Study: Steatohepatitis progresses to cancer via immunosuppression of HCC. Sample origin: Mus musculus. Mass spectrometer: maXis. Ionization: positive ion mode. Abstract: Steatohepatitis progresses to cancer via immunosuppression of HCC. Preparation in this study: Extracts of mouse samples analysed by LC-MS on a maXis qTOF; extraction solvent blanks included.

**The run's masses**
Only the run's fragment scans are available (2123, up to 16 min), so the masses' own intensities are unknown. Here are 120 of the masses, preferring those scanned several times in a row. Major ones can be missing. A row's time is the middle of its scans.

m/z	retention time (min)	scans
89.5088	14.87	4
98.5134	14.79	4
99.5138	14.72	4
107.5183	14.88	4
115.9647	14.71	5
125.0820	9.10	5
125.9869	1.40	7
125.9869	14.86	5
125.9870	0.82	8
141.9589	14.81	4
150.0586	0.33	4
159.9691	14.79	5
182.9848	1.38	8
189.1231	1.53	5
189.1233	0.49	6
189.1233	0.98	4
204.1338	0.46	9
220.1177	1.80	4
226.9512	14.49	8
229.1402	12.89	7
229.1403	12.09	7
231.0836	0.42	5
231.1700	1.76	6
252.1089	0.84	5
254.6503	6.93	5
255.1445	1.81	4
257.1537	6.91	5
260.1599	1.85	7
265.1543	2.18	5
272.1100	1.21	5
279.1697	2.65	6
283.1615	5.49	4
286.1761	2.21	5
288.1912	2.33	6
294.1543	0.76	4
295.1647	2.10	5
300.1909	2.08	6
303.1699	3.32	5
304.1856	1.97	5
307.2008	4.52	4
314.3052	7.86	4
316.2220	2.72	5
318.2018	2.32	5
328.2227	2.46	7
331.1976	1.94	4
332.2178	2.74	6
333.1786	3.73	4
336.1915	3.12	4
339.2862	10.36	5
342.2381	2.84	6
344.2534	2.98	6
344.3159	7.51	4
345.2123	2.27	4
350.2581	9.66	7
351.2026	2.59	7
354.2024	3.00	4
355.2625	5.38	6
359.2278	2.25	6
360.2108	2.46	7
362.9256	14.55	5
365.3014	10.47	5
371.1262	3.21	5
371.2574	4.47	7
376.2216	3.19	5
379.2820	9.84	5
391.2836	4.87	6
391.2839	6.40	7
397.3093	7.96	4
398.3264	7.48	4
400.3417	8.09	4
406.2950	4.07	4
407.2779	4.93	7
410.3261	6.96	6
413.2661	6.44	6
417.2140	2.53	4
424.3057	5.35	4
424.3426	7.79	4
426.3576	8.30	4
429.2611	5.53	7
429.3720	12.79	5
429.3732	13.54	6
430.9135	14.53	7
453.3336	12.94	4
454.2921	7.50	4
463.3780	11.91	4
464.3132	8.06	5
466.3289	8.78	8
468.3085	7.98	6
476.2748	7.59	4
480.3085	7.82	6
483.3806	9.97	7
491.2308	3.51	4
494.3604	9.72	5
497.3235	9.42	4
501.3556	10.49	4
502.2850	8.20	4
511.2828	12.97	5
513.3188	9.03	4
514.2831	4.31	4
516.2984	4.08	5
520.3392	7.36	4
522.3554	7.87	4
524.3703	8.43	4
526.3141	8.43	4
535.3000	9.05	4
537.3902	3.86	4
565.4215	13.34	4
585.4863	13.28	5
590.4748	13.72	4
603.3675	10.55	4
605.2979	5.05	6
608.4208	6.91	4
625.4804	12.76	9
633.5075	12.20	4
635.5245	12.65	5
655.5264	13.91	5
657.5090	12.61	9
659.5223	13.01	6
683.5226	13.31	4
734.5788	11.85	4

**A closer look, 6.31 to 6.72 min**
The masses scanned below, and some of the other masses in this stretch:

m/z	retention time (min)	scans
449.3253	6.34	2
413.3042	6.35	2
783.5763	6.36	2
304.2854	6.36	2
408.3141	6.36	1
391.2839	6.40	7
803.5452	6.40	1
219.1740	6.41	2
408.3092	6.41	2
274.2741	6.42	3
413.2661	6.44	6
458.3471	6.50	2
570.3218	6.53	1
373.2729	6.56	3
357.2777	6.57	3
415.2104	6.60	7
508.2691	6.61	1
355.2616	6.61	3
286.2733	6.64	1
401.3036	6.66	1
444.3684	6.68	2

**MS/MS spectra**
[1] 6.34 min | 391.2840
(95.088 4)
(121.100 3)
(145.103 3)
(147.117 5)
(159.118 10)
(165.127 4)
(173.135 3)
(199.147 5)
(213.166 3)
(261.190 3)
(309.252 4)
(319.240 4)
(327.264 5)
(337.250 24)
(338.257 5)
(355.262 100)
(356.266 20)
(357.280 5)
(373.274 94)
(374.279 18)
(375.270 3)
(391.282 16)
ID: Losses from the precursor: H2O to 373.274. Ion formula C24H39O4+; adduct and structure open. A better scan would help confirm this.

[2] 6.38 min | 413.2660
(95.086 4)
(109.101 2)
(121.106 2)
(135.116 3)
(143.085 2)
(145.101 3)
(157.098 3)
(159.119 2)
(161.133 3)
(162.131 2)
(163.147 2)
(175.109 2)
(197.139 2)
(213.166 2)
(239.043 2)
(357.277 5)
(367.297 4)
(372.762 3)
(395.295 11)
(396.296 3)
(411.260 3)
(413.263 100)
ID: Fragments with one fitting formula: 161.133 C12H17+, 157.098 C7H13N2O2+, 145.101 C11H13+, 109.101 C8H13+, 95.086 C7H11+. No formula scored well. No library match.

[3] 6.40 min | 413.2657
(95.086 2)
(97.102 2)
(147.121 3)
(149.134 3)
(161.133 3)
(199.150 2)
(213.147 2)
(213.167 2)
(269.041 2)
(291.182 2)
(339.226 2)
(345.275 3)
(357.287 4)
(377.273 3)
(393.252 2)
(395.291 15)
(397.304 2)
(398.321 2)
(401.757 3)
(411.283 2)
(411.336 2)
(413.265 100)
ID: Best ion formula, uncertain: C24H38NaO4+. A better scan would help confirm this.

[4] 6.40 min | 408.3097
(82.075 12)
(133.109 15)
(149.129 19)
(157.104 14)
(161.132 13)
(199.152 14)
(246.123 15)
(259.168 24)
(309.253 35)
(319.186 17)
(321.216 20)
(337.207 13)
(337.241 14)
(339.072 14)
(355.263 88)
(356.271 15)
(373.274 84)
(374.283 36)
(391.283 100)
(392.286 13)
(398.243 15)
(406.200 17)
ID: Losses from the precursor: NH3 to 391.283, H2O + NH3 to 373.274. C24H42NO4+; most likely C24H38O4 as [M+NH4]+. No structure assigned. Likely class: Steroids and steroid derivatives.
Possible structures for C24H38O4 [M+NH4]+ (probability): 3a,7k-chenodeoxy-cholic-acid, CC(CCC(=O)O)C1CCC2C3C(=O)CC4CC(O)CCC4(C)C3CCC12C: 22%; 12-Ketolithocholic acid, CC(CCC(=O)O)C1CCC2C3CCC4CC(O)CCC4(C)C3CC(=O)C12C: 8%; CC(CCC(=O)O)C1CCC2C3CC(=O)C4CC(O)CCC4(C)C3CCC12C: 3%; something else: 67%

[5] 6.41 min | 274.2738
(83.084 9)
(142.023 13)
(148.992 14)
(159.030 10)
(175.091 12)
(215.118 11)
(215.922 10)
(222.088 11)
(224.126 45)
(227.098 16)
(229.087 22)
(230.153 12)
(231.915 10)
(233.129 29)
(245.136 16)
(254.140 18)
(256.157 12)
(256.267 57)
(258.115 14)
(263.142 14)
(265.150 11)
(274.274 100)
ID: Best ion formula, uncertain: C16H36NO2+. Some main peaks are unassigned, so the spectrum may be mixed.

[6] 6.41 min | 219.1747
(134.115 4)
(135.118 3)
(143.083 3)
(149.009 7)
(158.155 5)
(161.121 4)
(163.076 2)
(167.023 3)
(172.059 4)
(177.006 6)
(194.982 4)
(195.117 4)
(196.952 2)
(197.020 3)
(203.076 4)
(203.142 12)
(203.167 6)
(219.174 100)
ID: Fragments with one fitting formula: 135.118 C10H15+. No formula scored well. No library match.

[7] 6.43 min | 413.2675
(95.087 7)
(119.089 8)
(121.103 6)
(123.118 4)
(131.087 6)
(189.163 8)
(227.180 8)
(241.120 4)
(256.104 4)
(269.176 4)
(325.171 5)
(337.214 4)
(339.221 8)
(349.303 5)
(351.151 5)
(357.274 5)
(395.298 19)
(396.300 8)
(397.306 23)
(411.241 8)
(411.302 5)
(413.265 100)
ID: Comes out with scan 4, and the two masses fit one molecule, C24H38O4, as [M+NH4]+ there and [M+Na]+ here. So this ion is probably C24H38NaO4+.

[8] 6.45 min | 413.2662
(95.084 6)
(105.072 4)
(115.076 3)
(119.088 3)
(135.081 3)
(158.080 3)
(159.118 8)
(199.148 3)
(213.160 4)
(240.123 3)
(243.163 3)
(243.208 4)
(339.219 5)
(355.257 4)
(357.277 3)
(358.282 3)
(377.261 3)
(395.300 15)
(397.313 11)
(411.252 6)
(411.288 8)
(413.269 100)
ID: Comes out with scan 4, and together they fit one molecule, C24H38O4, as [M+NH4]+ there and [M+Na]+ here. So this ion is probably C24H38NaO4+.

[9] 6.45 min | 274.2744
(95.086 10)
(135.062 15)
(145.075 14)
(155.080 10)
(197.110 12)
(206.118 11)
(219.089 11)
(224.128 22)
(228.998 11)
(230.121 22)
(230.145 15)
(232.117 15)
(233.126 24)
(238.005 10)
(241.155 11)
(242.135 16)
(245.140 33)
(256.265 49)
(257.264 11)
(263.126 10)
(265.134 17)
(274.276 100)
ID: Losses from the precursor: H2O to 256.265. Best ion formula, uncertain: C16H36NO2+. Some main peaks are unassigned, so the spectrum may be mixed.

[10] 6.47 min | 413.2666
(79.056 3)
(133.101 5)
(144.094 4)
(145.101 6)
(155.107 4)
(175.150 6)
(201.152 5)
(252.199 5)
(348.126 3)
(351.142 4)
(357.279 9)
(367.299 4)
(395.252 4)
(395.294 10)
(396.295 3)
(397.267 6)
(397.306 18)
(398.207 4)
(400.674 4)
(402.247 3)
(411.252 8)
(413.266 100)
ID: Comes out with scan 4, and the two masses fit one molecule, C24H38O4, as [M+NH4]+ there and [M+Na]+ here. So this ion is probably C24H38NaO4+.

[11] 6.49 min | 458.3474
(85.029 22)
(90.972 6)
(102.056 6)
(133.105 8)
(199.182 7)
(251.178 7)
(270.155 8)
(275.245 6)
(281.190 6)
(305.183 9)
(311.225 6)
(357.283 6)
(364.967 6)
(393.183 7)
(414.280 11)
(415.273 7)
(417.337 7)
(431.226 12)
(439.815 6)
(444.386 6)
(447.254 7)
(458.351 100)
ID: Best ion formula, uncertain: C25H48NO6+. A better scan would help confirm this.

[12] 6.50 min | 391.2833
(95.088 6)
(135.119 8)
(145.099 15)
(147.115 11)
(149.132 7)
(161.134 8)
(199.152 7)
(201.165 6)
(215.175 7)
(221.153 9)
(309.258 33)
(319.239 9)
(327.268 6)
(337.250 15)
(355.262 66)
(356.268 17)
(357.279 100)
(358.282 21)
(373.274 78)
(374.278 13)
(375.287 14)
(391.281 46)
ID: Comes out with scan 4, and together they fit one molecule, C24H38O4, as [M+NH4]+ there and [M+H]+ here. That would make the ion C24H39O4+.

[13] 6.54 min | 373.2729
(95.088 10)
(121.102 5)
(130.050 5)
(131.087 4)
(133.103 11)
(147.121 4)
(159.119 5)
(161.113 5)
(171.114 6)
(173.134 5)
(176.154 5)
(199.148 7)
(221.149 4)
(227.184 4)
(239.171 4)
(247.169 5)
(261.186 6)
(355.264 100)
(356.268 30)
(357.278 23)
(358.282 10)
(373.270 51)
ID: Losses from the precursor: H2O to 355.264. Fragments with one fitting formula: 121.102 C9H13+. No formula scored well. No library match.

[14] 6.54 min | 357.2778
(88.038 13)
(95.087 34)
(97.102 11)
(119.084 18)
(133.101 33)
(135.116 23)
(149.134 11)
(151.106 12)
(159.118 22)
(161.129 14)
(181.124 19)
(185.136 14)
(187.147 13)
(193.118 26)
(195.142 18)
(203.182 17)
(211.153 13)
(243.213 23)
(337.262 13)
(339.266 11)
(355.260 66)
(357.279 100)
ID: Best ion formula, uncertain: C24H37O2+.

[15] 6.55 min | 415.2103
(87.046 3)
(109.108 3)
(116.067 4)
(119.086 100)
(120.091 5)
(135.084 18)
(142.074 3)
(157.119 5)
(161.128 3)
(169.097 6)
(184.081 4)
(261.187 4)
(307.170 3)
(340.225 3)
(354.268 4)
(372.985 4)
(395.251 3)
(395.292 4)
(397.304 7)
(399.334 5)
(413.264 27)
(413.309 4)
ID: C24H31O6+; most likely C24H30O6 as [M+H]+. No structure assigned.

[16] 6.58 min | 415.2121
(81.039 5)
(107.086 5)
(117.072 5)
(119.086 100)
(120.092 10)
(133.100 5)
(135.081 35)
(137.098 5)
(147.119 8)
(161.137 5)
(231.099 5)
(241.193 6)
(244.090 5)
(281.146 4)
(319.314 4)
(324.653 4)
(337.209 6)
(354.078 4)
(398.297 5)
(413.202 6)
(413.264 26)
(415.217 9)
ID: C24H31O6+; most likely C24H30O6 as [M+H]+. No structure assigned.

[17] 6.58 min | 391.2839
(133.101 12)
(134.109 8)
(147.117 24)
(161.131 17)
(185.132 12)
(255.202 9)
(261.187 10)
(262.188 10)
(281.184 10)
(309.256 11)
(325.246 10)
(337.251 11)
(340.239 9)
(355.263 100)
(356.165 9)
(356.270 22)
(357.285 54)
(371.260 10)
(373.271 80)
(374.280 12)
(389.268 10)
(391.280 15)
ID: Appears at about the same time as scan 4, and the two masses fit one molecule, C24H38O4, as [M+NH4]+ there and [M+H]+ here. The ion is then C24H39O4+.

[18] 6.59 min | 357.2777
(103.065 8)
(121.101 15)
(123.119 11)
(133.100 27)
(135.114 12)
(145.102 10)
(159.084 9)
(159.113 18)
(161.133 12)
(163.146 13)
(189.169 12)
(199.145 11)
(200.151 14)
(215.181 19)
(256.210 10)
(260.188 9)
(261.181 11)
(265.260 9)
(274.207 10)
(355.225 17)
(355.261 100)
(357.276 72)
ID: Fragments with one fitting formula: 161.133 C12H17+, 145.102 C11H13+, 121.101 C9H13+. No formula scored well. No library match.

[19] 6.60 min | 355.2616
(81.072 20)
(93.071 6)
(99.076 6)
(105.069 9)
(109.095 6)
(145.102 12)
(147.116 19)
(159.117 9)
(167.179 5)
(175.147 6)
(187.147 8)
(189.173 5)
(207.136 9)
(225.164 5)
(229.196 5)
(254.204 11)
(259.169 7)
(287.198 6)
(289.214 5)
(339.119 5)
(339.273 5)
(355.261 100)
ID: Fragments with one fitting formula: 159.117 C12H15+, 147.116 C11H15+, 145.102 C11H13+, 105.069 C8H9+, 93.071 C7H9+. No formula scored well. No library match.

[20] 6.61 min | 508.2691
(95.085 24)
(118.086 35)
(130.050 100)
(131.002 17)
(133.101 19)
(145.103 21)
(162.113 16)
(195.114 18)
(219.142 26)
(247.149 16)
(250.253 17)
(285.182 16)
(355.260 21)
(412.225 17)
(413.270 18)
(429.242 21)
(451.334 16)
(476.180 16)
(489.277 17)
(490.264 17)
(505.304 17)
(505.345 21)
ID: Fragments with one fitting formula: 162.113 C7H16NO3+, 133.101 C10H13+, 130.050 C5H8NO3+. No formula scored well. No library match.

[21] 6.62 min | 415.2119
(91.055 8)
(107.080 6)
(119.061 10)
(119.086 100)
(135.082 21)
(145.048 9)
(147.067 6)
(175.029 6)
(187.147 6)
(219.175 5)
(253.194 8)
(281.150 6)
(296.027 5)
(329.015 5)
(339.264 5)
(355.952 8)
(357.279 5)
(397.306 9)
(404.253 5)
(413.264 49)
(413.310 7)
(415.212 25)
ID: C24H31O6+; most likely C24H30O6 as [M+H]+. No structure assigned. A better scan would help confirm this.

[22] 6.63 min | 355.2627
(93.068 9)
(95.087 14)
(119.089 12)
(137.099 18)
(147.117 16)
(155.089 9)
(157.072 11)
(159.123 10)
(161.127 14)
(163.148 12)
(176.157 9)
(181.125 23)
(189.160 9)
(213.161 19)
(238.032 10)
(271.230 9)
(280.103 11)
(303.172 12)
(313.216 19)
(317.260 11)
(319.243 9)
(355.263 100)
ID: Losses from the precursor: 2 H2O to 319.243, C3H6 to 313.216. Best ion formula, uncertain: C24H35O2+.

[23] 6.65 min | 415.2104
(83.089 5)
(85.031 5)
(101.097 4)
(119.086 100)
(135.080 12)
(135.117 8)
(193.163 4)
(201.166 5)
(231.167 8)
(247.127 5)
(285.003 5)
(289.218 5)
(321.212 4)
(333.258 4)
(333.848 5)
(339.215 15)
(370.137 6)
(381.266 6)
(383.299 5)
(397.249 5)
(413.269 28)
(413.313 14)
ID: C24H31O6+; most likely C24H30O6 as [M+H]+. No structure assigned.

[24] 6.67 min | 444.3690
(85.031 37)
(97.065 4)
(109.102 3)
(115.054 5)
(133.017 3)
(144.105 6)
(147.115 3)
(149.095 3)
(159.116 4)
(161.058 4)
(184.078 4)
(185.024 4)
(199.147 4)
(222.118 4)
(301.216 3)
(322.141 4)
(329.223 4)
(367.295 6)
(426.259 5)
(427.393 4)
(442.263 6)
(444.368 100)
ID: Best ion formula, uncertain: C25H50NO5+. A better scan would help confirm this.

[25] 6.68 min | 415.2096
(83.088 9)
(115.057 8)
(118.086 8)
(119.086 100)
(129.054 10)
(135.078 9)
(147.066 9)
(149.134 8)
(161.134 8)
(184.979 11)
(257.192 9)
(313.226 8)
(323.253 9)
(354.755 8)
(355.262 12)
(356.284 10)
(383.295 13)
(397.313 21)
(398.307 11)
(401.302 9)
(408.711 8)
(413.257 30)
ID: Best ion formula, uncertain: C22H32NaO6+.

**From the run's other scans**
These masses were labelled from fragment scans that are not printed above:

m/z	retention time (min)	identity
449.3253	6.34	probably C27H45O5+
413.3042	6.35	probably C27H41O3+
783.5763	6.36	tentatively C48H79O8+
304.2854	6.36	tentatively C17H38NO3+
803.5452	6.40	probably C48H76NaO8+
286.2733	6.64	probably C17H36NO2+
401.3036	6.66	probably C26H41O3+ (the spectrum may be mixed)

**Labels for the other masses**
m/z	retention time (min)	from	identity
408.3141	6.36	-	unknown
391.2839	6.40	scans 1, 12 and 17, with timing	probably [M+H]+ of the molecule that gives 408.3092 (C24H38O4)
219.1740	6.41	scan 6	unknown
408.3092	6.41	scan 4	probably C24H38O4 [M+NH4]+
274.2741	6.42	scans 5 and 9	tentatively C16H36NO2+ (the spectrum may be mixed)
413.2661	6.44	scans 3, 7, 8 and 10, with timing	probably [M+Na]+ of the molecule that gives 408.3092 (C24H38O4)
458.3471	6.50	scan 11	tentatively C25H48NO6+
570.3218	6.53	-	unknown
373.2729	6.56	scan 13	unknown
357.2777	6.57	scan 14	tentatively C24H37O2+
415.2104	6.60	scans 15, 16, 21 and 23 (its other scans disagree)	probably C24H30O6 [M+H]+
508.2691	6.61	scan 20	unknown
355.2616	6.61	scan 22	tentatively C24H35O2+
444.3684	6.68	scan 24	tentatively C25H50NO5+

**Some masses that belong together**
- At 6.41 min, 3 masses probably come from one molecule, C24H38O4: 408.3092 [M+NH4]+, 391.2839 [M+H]+ and 413.2661 [M+Na]+.